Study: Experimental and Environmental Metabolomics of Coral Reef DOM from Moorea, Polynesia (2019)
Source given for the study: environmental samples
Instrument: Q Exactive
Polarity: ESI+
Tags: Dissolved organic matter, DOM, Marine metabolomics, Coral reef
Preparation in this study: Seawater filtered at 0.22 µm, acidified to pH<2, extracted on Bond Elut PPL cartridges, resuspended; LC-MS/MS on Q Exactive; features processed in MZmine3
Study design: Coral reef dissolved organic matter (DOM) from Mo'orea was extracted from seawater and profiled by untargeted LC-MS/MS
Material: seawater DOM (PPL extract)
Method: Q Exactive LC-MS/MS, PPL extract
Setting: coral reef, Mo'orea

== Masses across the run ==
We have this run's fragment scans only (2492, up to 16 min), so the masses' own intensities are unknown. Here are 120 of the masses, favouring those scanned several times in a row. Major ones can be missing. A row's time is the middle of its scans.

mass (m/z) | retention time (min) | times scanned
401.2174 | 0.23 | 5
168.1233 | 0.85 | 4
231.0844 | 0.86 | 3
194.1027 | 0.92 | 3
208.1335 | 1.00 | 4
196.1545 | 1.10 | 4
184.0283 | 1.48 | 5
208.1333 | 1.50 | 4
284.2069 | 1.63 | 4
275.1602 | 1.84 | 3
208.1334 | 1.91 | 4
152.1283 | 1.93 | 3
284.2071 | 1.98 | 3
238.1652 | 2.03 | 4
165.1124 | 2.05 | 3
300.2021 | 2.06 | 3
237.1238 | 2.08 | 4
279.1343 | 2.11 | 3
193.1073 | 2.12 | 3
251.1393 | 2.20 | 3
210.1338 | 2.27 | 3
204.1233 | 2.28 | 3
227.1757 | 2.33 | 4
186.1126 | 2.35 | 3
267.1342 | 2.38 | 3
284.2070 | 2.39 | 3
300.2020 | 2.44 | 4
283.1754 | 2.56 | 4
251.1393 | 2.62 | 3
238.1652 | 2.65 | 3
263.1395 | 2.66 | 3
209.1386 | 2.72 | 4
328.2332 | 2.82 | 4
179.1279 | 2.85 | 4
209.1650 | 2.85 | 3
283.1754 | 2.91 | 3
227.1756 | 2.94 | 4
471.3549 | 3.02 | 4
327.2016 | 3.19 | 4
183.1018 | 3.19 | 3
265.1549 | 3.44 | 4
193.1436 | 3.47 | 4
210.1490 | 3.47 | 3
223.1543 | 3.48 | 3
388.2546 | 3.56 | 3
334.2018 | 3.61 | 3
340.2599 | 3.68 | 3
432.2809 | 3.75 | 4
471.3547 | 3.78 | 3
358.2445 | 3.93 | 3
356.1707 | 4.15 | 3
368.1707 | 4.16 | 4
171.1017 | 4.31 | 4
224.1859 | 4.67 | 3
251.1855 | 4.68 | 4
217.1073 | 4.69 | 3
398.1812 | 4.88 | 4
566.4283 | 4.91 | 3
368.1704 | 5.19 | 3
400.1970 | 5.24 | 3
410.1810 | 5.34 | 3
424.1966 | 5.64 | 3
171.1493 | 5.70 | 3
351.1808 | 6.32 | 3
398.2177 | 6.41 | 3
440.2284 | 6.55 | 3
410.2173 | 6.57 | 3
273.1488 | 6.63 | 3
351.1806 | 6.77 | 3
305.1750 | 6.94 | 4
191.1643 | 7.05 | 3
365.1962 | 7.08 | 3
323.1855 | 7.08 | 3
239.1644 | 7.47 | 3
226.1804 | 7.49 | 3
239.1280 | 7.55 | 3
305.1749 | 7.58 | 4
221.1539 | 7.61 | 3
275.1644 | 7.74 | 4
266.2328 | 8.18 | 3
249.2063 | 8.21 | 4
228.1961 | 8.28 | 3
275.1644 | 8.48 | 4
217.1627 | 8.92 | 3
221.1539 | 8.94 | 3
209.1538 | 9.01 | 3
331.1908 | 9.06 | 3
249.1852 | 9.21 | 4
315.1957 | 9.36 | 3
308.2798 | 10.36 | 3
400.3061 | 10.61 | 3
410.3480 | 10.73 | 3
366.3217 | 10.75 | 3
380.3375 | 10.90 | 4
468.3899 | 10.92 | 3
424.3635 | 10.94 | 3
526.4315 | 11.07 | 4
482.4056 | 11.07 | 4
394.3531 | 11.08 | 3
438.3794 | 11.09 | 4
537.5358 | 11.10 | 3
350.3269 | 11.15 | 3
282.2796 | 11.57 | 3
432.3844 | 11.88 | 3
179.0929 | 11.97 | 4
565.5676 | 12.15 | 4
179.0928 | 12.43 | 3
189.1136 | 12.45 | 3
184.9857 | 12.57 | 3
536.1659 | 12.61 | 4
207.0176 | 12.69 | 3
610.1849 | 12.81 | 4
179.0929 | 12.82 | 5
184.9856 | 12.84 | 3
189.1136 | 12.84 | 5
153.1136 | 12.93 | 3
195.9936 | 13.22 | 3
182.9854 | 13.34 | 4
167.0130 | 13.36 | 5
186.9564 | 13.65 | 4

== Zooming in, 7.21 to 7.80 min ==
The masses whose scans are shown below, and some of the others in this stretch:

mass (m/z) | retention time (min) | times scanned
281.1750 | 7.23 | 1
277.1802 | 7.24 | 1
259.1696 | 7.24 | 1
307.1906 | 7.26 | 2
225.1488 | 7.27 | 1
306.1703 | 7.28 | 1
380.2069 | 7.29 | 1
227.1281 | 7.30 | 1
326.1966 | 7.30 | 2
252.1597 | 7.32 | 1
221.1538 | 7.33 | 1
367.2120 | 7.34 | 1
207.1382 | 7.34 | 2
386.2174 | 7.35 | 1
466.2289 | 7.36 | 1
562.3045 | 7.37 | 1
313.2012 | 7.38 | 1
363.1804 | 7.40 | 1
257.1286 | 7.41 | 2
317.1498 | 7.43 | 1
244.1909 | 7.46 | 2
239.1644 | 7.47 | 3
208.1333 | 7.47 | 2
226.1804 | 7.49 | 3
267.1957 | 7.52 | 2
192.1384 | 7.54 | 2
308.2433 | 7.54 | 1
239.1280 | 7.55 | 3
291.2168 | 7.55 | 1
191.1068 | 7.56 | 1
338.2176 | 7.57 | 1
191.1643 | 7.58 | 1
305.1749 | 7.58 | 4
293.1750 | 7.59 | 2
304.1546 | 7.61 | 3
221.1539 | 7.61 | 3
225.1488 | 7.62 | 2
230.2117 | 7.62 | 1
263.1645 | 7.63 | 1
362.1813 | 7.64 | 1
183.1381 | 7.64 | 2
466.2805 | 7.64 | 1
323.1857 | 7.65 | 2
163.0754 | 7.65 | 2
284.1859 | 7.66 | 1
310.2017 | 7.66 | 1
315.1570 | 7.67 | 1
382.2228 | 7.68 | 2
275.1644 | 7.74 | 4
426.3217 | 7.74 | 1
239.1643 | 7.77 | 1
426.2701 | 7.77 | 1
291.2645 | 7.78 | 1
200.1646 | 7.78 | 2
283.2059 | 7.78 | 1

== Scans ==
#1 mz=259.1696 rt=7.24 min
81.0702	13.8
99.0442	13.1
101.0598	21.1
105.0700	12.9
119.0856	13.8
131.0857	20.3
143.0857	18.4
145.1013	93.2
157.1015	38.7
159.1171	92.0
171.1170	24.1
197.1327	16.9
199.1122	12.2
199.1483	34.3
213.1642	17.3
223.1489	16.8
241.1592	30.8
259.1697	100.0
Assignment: Composition C17H23O2+; not identified further. (p = 0.99).
Annotated peaks: 81.0702 C6H9+ | 99.0442 C5H7O2+ | 101.0598 C5H9O2+ | 105.0700 C8H9+ | 119.0856 C9H11+ | 131.0857 C10H11+ | 143.0857 C11H11+ | 157.1015 C12H13+ | 159.1171 C12H15+ | 171.1170 C13H15+ loss of C4H8O2 | 197.1327 C15H17+ loss of C2H6O2 | 199.1122 C14H15O+ loss of C3H8O | 199.1483 C15H19+ loss of C2H4O2 | 213.1642 C16H21+ loss of CH2O2 | 223.1489 C17H19+ loss of 2 H2O | 241.1592 C17H21O+ loss of H2O | 259.1697 C17H23O2+ (precursor)

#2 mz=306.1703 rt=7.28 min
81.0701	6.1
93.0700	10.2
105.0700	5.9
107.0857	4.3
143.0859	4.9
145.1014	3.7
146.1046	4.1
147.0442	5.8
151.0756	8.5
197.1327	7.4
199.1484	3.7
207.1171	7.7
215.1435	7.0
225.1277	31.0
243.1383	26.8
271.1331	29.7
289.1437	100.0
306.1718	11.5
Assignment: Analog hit: 11a-Hydroxy-4,4,9-trimethyl-9-vinyl-1,2,3,4,9,10,11,11a-octahydrodibenzo[c,e]oxepine-5,7-dione | C=CC1(C)C=C2C(=O)OC(=O)C3=C(CCCC3(C)C)C2(O)CC1 | [M+NH4]+ | delta -28.0313 | -C2H4. That gives C17H20O4 ([M+NH4]+). The link is tentative.
Annotated peaks: 93.0700 C7H9+ | 105.0700 C8H9+ | 107.0857 C8H11+ | 143.0859 C11H11+ | 197.1327 C15H17+ | 207.1171 C16H15+ | 225.1277 C16H17O+ | 243.1383 C16H19O2+ loss of CH5NO2 | 271.1331 C17H19O3+ loss of H2O + NH3 | 289.1437 C17H21O4+ loss of NH3 | 306.1718 C17H24NO4+ (precursor)

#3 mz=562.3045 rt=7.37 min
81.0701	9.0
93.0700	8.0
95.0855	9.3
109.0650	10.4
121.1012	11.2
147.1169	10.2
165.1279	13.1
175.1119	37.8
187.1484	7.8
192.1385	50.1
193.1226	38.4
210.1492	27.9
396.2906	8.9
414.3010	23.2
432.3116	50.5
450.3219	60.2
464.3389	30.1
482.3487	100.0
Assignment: Mass differences fit SO3 to 482.3487. Tentative formulas, best first: C27H48NO9S+ 0.80. If C27H48NO9S+: peaks explained: 482.3487 C27H48NO6+, 464.3389 C27H46NO5+, 450.3219 C26H44NO5+, 432.3116 C26H42NO4+, 414.3010 C26H40NO3+, 396.2906 C26H38NO2+, 210.1492 C12H20NO2+, 193.1226 C12H17O2+, 192.1385 C12H18NO+, 187.1484 C14H19+, 175.1119 C12H15O+, 165.1279 C11H17O+, 147.1169 C11H15+, 109.0650 C7H9O+, 95.0855 C7H11+, 93.0700 C7H9+, 81.0701 C6H9+.

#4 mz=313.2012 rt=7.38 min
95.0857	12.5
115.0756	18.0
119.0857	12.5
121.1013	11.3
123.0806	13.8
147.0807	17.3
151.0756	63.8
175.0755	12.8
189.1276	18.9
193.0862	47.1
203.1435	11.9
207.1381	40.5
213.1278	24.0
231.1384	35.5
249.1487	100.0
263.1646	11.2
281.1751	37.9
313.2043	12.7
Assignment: Composition C17H29O5+; not identified further. (p = 0.93).
Annotated peaks: 95.0857 C7H11+ | 115.0756 C6H11O2+ | 119.0857 C9H11+ | 123.0806 C8H11O+ | 147.0807 C10H11O+ | 151.0756 C9H11O2+ | 203.1435 C14H19O+ | 207.1381 C13H19O2+ | 213.1278 C15H17O+ | 231.1384 C15H19O2+ | 249.1487 C15H21O3+ | 263.1646 C16H23O3+ | 281.1751 C16H25O4+ loss of CH4O | 313.2043 C17H29O5+ (precursor)

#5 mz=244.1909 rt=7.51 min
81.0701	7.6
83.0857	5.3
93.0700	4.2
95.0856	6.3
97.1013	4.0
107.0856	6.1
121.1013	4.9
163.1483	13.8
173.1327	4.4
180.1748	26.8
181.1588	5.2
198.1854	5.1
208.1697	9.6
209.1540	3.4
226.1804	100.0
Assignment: C13H26NO3+; most likely C13H25NO3 as [M+H]+. No structure assigned. (p = 0.98). Class: Fatty Acyls.
Possible structures for C13H25NO3 [M+H]+ (probability): 13-amino-13-oxotridecanoic acid, NC(=O)CCCCCCCCCCCC(=O)O (in silico) 0.21 | not listed 0.79
Annotated peaks: 81.0701 C6H9+ | 83.0857 C6H11+ | 93.0700 C7H9+ | 95.0856 C7H11+ | 107.0856 C8H11+ | 163.1483 C12H19+ | 173.1327 C13H17+ | 180.1748 C12H22N+ loss of CH2O2 + H2O | 181.1588 C12H21O+ loss of CH5NO2 | 198.1854 C12H24NO+ loss of CH2O2 | 208.1697 C13H22NO+ loss of 2 H2O | 226.1804 C13H24NO2+ loss of H2O

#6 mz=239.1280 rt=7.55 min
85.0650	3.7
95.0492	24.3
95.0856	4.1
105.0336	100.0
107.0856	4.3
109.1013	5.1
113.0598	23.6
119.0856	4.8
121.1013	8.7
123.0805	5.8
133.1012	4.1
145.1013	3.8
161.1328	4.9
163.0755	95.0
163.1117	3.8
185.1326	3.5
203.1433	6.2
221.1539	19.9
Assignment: C13H19O4+; most likely C13H18O4 as [M+H]+. No structure assigned. (p = 0.96). Class: Benzene and substituted derivatives.
Annotated peaks: 95.0492 C6H7O+ | 95.0856 C7H11+ | 105.0336 C7H5O+ | 107.0856 C8H11+ | 109.1013 C8H13+ | 113.0598 C6H9O2+ | 119.0856 C9H11+ | 123.0805 C8H11O+ | 161.1328 C12H17+ loss of CH2O4 | 163.0755 C10H11O2+ loss of C3H8O2

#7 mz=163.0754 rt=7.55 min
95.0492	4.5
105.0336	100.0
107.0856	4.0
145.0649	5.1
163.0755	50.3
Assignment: Composition C10H11O2+; not identified further. (p = 1.00).
Annotated peaks: 95.0492 C6H7O+ loss of C4H4O | 105.0336 C7H5O+ loss of C3H6O | 145.0649 C10H9O+ loss of H2O | 163.0755 C10H11O2+ (precursor)

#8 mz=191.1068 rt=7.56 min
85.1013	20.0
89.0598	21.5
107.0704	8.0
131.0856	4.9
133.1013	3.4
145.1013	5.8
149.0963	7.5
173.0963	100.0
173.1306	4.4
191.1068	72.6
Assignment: Composition C12H15O2+; not identified further. (p = 1.00).
Annotated peaks: 131.0856 C10H11+ loss of C2H4O2 | 149.0963 C10H13O+ loss of C2H2O | 173.0963 C12H13O+ loss of H2O | 191.1068 C12H15O2+ (precursor)

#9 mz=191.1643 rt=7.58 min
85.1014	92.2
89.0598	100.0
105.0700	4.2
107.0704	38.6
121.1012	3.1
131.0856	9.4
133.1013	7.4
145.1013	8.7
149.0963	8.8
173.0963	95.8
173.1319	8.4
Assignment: C10H23O3+; most likely C10H22O3 as [M+H]+. No structure assigned. (p = 0.99). Class: Organooxygen compounds.
Possible structures for C10H22O3 [M+H]+ (probability): 2-[2-(Hexyloxy)ethoxy]ethanol, CCCCCCOCCOCCO 0.29 | 2-[2-(3-methylpentoxy)ethoxy]ethanol, CCC(C)CCOCCOCCO 0.04 | not listed 0.67
Annotated peaks: 85.1014 C6H13+ | 89.0598 C4H9O2+ | 107.0704 C4H11O3+ loss of C6H12

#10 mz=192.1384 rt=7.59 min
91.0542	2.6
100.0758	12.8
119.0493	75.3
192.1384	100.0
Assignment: [M+H]+ of C12H17NO: DEET, CCN(CC)C(=O)c1cccc(C)c1. (p = 0.94). Class: Benzene and substituted derivatives.
Possible structures for C12H17NO [M+H]+ (probability): DEET, CCN(CC)C(=O)c1cccc(C)c1 0.94 | not listed 0.06
Annotated peaks: 100.0758 C5H10NO+ (*C(=O)N(CC)CC) | 119.0493 C8H7O+ (*C(=O)c1cccc(C)c1) | 192.1384 C12H18NO+ (precursor)

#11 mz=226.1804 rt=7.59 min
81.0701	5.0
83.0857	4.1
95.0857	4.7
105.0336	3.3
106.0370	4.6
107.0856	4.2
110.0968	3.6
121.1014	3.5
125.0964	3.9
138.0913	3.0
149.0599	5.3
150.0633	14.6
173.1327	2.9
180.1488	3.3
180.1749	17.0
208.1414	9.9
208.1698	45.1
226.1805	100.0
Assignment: Elutes with scan 5, and together they fit one molecule, C13H25NO3, as [M+H]+ there and [M+H-H2O]+ here. So this ion is probably C13H24NO2+.
Annotated peaks: 81.0701 C6H9+ | 83.0857 C6H11+ | 95.0857 C7H11+ | 105.0336 C7H5O+ | 107.0856 C8H11+ | 110.0968 C7H12N+ | 125.0964 C8H13O+ | 138.0913 C8H12NO+ loss of C5H12O | 173.1327 C13H17+ loss of 2 H2O + NH3 | 180.1749 C12H22N+ loss of CH2O2 | 208.1698 C13H22NO+ loss of H2O | 226.1805 C13H24NO2+ (precursor)

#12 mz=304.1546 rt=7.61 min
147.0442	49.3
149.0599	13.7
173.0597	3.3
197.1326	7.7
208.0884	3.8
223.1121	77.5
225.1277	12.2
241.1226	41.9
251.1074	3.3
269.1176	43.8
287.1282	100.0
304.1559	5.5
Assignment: C17H22NO4+; most likely C17H18O4 as [M+NH4]+. No structure assigned. (p = 0.96).
Annotated peaks: 147.0442 C9H7O2+ | 149.0599 C9H9O2+ | 197.1326 C15H17+ | 223.1121 C16H15O+ | 225.1277 C16H17O+ loss of CH5NO3 | 241.1226 C16H17O2+ loss of CH5NO2 | 269.1176 C17H17O3+ loss of H2O + NH3 | 287.1282 C17H19O4+ loss of NH3 | 304.1559 C17H22NO4+ (precursor)

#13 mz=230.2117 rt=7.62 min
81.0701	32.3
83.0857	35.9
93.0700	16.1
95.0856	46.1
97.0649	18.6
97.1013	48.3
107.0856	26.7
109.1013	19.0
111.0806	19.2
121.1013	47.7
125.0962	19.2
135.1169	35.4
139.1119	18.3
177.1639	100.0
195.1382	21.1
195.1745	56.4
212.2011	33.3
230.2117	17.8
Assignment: Composition C13H28NO2+; not identified further. (p = 0.99). Class: Fatty Acyls.
Annotated peaks: 81.0701 C6H9+ | 83.0857 C6H11+ | 93.0700 C7H9+ | 95.0856 C7H11+ | 97.0649 C6H9O+ | 97.1013 C7H13+ | 107.0856 C8H11+ | 109.1013 C8H13+ | 111.0806 C7H11O+ | 125.0962 C8H13O+ | 135.1169 C10H15+ | 177.1639 C13H21+ loss of 2 H2O + NH3 | 195.1745 C13H23O+ loss of H2O + NH3 | 212.2011 C13H26NO+ loss of H2O | 230.2117 C13H28NO2+ (precursor)

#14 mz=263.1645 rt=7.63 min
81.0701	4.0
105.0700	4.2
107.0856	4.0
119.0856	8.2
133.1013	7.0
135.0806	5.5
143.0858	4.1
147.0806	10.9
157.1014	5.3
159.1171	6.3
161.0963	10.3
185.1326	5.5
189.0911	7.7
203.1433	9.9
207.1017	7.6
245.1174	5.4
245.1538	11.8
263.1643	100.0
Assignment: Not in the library, but it fragments like Damsin (C=C1C(=O)OC2C1CCC(C)C1CCC(=O)C12C) offset by +14.0157 = +CH2. Formula C16H22O3, [M+H]+. The formula is firmer than the structure.
Annotated peaks: 81.0701 C6H9+ | 105.0700 C8H9+ | 107.0856 C8H11+ | 119.0856 C9H11+ | 135.0806 C9H11O+ | 143.0858 C11H11+ | 147.0806 C10H11O+ | 157.1014 C12H13+ | 159.1171 C12H15+ | 161.0963 C11H13O+ | 185.1326 C14H17+ loss of C2H6O3 | 189.0911 C12H13O2+ loss of C4H10O | 203.1433 C14H19O+ loss of C2H4O2 | 245.1538 C16H21O2+ loss of H2O | 263.1643 C16H23O3+ (precursor)

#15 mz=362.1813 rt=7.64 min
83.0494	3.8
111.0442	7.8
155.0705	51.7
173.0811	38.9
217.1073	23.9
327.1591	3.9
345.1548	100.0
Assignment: C16H28NO8+; most likely C16H24O8 as [M+NH4]+. No structure assigned. (p = 0.99). Class: Carboxylic acids and derivatives.
Possible structures for C16H24O8 [M+NH4]+ (probability): 1,4,11,14-tetraoxacycloicosane-5,10,15,20-tetrone, O=C1CCCCC(=O)OCCOC(=O)CCCCC(=O)OCCO1 0.44 | 1,6,11,16-tetraoxacycloicosane-2,5,12,15-tetrone, O=C1CCC(=O)OCCCCOC(=O)CCC(=O)OCCCCO1 0.03 | not listed 0.53
Annotated peaks: 111.0442 C6H7O2+ | 155.0705 C8H11O3+ | 173.0811 C8H13O4+ | 217.1073 C10H17O5+ | 345.1548 C16H25O8+ loss of NH3

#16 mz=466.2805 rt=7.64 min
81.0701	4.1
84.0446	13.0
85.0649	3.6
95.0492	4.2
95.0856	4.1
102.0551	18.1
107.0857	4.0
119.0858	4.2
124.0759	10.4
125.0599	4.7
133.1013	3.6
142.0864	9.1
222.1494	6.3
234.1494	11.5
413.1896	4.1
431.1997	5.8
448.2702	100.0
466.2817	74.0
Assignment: Composition C25H40NO7+; not identified further. (p = 1.00).
Annotated peaks: 81.0701 C6H9+ | 84.0446 C4H6NO+ | 95.0492 C6H7O+ | 95.0856 C7H11+ | 102.0551 C4H8NO2+ | 107.0857 C8H11+ | 119.0858 C9H11+ | 124.0759 C7H10NO+ | 125.0599 C7H9O2+ | 142.0864 C7H12NO2+ | 222.1494 C13H20NO2+ | 234.1494 C14H20NO2+ | 448.2702 C25H38NO6+ loss of H2O | 466.2817 C25H40NO7+ (precursor)

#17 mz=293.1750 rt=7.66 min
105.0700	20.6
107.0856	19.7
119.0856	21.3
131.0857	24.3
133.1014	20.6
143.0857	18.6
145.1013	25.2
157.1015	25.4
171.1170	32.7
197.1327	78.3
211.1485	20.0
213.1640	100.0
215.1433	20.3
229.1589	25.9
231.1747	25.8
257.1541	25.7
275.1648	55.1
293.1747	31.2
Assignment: Composition C17H25O4+; not identified further. (p = 0.99).
Annotated peaks: 105.0700 C8H9+ | 107.0856 C8H11+ | 119.0856 C9H11+ | 131.0857 C10H11+ | 143.0857 C11H11+ | 157.1015 C12H13+ | 171.1170 C13H15+ | 197.1327 C15H17+ | 211.1485 C16H19+ | 213.1640 C16H21+ loss of CH4O4 | 215.1433 C15H19O+ loss of C2H6O3 | 229.1589 C16H21O+ loss of CH2O2 + H2O | 231.1747 C16H23O+ loss of CH2O3 | 257.1541 C17H21O2+ loss of 2 H2O | 275.1648 C17H23O3+ loss of H2O | 293.1747 C17H25O4+ (precursor)

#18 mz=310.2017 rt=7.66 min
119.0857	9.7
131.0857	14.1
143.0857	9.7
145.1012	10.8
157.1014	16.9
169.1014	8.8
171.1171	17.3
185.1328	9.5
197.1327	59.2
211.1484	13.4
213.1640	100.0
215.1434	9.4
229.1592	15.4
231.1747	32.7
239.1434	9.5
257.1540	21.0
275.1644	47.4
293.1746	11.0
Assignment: Composition C17H28NO4+; not identified further. (p = 1.00).
Annotated peaks: 119.0857 C9H11+ | 131.0857 C10H11+ | 143.0857 C11H11+ | 157.1014 C12H13+ | 169.1014 C13H13+ | 185.1328 C14H17+ | 197.1327 C15H17+ | 211.1484 C16H19+ | 213.1640 C16H21+ | 215.1434 C15H19O+ | 229.1592 C16H21O+ | 231.1747 C16H23O+ loss of CH5NO3 | 239.1434 C17H19O+ | 257.1540 C17H21O2+ loss of 2 H2O + NH3 | 275.1644 C17H23O3+ loss of H2O + NH3 | 293.1746 C17H25O4+ loss of NH3

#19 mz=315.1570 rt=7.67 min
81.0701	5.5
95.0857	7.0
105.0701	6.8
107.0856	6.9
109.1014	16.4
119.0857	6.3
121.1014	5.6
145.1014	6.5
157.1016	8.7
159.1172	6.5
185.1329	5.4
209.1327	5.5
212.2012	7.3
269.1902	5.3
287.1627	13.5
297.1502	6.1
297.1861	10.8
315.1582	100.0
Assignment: Best ion formula, uncertain: C17H24NaO4+. (p = 0.53).
Annotated peaks: 81.0701 C6H9+ | 95.0857 C7H11+ | 105.0701 C8H9+ | 107.0856 C8H11+ | 109.1014 C8H13+ | 119.0857 C9H11+ | 157.1016 C12H13+ | 159.1172 C12H15+ | 185.1329 C14H17+ | 209.1327 C16H17+ | 287.1627 C16H24NaO3+ loss of CO | 315.1582 C17H24NaO4+ (precursor)

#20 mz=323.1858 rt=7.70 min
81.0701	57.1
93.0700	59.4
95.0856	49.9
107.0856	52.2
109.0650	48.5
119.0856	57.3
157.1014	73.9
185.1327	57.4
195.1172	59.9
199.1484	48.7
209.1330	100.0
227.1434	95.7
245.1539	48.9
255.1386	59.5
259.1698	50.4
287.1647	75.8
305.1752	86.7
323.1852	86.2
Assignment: C18H27O5+; most likely C18H26O5 as [M+H]+. No structure assigned. (p = 0.92).
Annotated peaks: 81.0701 C6H9+ | 93.0700 C7H9+ | 95.0856 C7H11+ | 107.0856 C8H11+ | 109.0650 C7H9O+ | 119.0856 C9H11+ | 157.1014 C12H13+ | 185.1327 C14H17+ | 195.1172 C15H15+ | 199.1484 C15H19+ | 209.1330 C16H17+ | 227.1434 C16H19O+ | 245.1539 C16H21O2+ loss of C2H6O3 | 255.1386 C17H19O2+ | 259.1698 C17H23O2+ loss of CH2O2 + H2O | 287.1647 C18H23O3+ loss of 2 H2O | 305.1752 C18H25O4+ loss of H2O | 323.1852 C18H27O5+ (precursor)

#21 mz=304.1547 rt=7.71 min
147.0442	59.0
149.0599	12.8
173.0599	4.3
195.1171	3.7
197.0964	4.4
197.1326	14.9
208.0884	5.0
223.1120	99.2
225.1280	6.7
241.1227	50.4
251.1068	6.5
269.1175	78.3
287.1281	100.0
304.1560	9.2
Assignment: C17H22NO4+; most likely C17H18O4 as [M+NH4]+. No structure assigned. (p = 0.96).
Annotated peaks: 147.0442 C9H7O2+ | 149.0599 C9H9O2+ | 173.0599 C11H9O2+ | 197.0964 C14H13O+ | 197.1326 C15H17+ | 223.1120 C16H15O+ | 225.1280 C16H17O+ loss of CH5NO3 | 241.1227 C16H17O2+ loss of CH5NO2 | 251.1068 C17H15O2+ loss of 2 H2O + NH3 | 269.1175 C17H17O3+ loss of H2O + NH3 | 287.1281 C17H19O4+ loss of NH3 | 304.1560 C17H22NO4+ (precursor)

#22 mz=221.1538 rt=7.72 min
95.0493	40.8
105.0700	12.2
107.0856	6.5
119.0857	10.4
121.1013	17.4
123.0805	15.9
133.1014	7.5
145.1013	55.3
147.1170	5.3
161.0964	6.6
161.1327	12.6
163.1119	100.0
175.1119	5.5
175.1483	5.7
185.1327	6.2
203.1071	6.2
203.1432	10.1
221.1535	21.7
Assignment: Composition C14H21O2+; not identified further. (p = 1.00).
Annotated peaks: 95.0493 C6H7O+ | 105.0700 C8H9+ | 107.0856 C8H11+ | 119.0857 C9H11+ | 123.0805 C8H11O+ loss of C6H10O | 147.1170 C11H15+ loss of C3H6O2 | 161.0964 C11H13O+ loss of C3H8O | 161.1327 C12H17+ loss of C2H4O2 | 163.1119 C11H15O+ loss of C3H6O | 175.1119 C12H15O+ loss of C2H6O | 175.1483 C13H19+ loss of CH2O2 | 185.1327 C14H17+ loss of 2 H2O | 203.1432 C14H19O+ loss of H2O | 221.1535 C14H21O2+ (precursor)

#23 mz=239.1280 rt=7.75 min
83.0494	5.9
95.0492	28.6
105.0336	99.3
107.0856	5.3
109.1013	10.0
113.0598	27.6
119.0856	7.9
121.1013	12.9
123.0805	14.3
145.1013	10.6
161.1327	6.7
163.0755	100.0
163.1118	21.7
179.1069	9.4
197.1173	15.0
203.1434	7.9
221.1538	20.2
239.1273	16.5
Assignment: C13H19O4+; most likely C13H18O4 as [M+H]+. No structure assigned. (p = 0.95). Class: Benzene and substituted derivatives.
Annotated peaks: 83.0494 C5H7O+ | 95.0492 C6H7O+ | 105.0336 C7H5O+ | 107.0856 C8H11+ | 109.1013 C8H13+ | 113.0598 C6H9O2+ | 119.0856 C9H11+ | 123.0805 C8H11O+ | 161.1327 C12H17+ loss of CH2O4 | 163.0755 C10H11O2+ loss of C3H8O2 | 163.1118 C11H15O+ loss of C2H4O3 | 179.1069 C11H15O2+ loss of C2H4O2 | 197.1173 C11H17O3+ loss of C2H2O | 239.1273 C13H19O4+ (precursor)

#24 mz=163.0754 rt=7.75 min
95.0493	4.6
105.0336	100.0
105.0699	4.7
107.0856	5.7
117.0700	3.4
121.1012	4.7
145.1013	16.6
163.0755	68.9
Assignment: Composition C10H11O2+; not identified further. (p = 1.00).
Annotated peaks: 95.0493 C6H7O+ loss of C4H4O | 105.0336 C7H5O+ loss of C3H6O | 105.0699 C8H9+ loss of C2H2O2 | 107.0856 C8H11+ loss of C2O2 | 163.0755 C10H11O2+ (precursor)

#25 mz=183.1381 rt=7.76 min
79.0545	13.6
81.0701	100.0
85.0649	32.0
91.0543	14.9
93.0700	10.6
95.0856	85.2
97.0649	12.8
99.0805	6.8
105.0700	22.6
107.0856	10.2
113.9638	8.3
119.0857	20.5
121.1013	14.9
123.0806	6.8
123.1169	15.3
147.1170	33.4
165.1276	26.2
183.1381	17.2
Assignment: Composition C11H19O2+; not identified further. (p = 1.00).
Annotated peaks: 79.0545 C6H7+ | 81.0701 C6H9+ | 85.0649 C5H9O+ loss of C6H10O | 91.0543 C7H7+ | 93.0700 C7H9+ loss of C4H10O2 | 95.0856 C7H11+ loss of C4H8O2 | 97.0649 C6H9O+ loss of C5H10O | 99.0805 C6H11O+ loss of C5H8O | 105.0700 C8H9+ | 107.0856 C8H11+ loss of C3H8O2 | 119.0857 C9H11+ | 123.0806 C8H11O+ loss of C3H8O | 123.1169 C9H15+ loss of C2H4O2 | 147.1170 C11H15+ loss of 2 H2O | 165.1276 C11H17O+ loss of H2O | 183.1381 C11H19O2+ (precursor)

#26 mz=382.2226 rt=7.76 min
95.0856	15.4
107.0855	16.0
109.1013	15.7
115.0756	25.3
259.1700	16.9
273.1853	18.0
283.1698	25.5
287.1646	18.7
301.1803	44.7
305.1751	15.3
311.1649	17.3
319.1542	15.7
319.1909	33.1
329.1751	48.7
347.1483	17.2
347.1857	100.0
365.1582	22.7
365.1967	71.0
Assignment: C20H32NO6+; most likely C20H28O6 as [M+NH4]+. No structure assigned. (p = 0.99).
Annotated peaks: 95.0856 C7H11+ | 107.0855 C8H11+ | 109.1013 C8H13+ | 115.0756 C6H11O2+ | 259.1700 C17H23O2+ | 273.1853 C18H25O2+ | 283.1698 C19H23O2+ | 287.1646 C18H23O3+ | 301.1803 C19H25O3+ | 305.1751 C18H25O4+ loss of C2H7NO2 | 311.1649 C20H23O3+ | 319.1542 C18H23O5+ | 319.1909 C19H27O4+ loss of CH5NO2 | 329.1751 C20H25O4+ loss of 2 H2O + NH3 | 347.1857 C20H27O5+ loss of H2O + NH3 | 365.1967 C20H29O6+ loss of NH3

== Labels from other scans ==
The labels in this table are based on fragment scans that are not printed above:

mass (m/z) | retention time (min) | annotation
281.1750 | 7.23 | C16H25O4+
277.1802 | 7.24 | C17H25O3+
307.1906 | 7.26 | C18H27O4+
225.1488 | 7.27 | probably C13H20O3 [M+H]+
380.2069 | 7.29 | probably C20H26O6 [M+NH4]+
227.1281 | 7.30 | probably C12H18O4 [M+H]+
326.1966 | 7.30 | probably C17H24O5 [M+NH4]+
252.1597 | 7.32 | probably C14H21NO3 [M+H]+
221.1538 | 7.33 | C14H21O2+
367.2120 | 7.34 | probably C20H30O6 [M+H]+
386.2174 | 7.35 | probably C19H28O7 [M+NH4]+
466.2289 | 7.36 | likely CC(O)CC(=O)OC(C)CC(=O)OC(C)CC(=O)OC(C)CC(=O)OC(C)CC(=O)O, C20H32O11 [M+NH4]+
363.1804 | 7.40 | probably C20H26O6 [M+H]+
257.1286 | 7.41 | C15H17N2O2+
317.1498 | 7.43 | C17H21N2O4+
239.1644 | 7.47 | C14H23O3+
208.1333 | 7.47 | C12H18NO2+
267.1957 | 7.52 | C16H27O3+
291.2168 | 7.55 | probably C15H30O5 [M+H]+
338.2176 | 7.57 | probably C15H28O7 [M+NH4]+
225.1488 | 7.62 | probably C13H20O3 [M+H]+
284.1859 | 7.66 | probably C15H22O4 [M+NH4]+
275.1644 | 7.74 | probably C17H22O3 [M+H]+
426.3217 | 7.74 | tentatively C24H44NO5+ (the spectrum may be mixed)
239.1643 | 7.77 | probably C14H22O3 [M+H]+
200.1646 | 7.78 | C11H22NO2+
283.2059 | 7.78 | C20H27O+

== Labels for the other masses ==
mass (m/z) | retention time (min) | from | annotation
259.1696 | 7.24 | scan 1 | C17H23O2+
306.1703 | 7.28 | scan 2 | probably C17H20O4 [M+NH4]+
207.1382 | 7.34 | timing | probably [M+H-H2O]+ of the molecule that gives 225.1488 (C13H20O3)
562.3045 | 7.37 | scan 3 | unlabelled
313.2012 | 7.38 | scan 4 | C17H29O5+
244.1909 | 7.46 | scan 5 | probably C13H25NO3 [M+H]+
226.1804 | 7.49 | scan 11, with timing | probably [M+H-H2O]+ of the molecule that gives 244.1909 (C13H25NO3)
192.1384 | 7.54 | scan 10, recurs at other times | DEET, C12H17NO [M+H]+ (perhaps background, or a peak's tail)
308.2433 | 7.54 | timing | probably [M+NH4]+ of the molecule that gives 291.2168 (C15H30O5)
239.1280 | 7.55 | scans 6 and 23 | probably C13H18O4 [M+H]+
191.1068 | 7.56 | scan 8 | C12H15O2+
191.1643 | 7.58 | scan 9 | probably C10H22O3 [M+H]+
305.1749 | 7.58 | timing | probably [M+H-H2O]+ of the molecule that gives 323.1857 (C18H26O5)
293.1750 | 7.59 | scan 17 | C17H25O4+
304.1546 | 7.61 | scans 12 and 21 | probably C17H18O4 [M+NH4]+
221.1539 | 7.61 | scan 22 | C14H21O2+
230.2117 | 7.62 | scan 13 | C13H28NO2+
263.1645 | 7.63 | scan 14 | probably C16H22O3 [M+H]+
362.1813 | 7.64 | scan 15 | probably C16H24O8 [M+NH4]+
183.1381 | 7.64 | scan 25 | C11H19O2+
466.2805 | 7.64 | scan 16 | C25H40NO7+
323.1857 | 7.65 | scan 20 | probably C18H26O5 [M+H]+
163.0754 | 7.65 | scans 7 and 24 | C10H11O2+
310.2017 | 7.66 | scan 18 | C17H28NO4+
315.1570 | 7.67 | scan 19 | tentatively C17H24NaO4+
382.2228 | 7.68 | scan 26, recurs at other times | probably C20H28O6 [M+NH4]+ (perhaps background, or a peak's tail)
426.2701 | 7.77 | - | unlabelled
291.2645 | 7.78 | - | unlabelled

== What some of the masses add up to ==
- At 7.27 min, 2 masses probably come from one molecule, C13H20O3: 225.1488 [M+H]+ and 207.1382 [M+H-H2O]+.
- At 7.46 min, 2 masses probably come from one molecule, C13H25NO3: 244.1909 [M+H]+ and 226.1804 [M+H-H2O]+.
- At 7.55 min, 2 masses probably come from one molecule, C15H30O5: 291.2168 [M+H]+ and 308.2433 [M+NH4]+.
- At 7.65 min, 2 masses probably come from one molecule, C18H26O5: 323.1857 [M+H]+ and 305.1749 [M+H-H2O]+.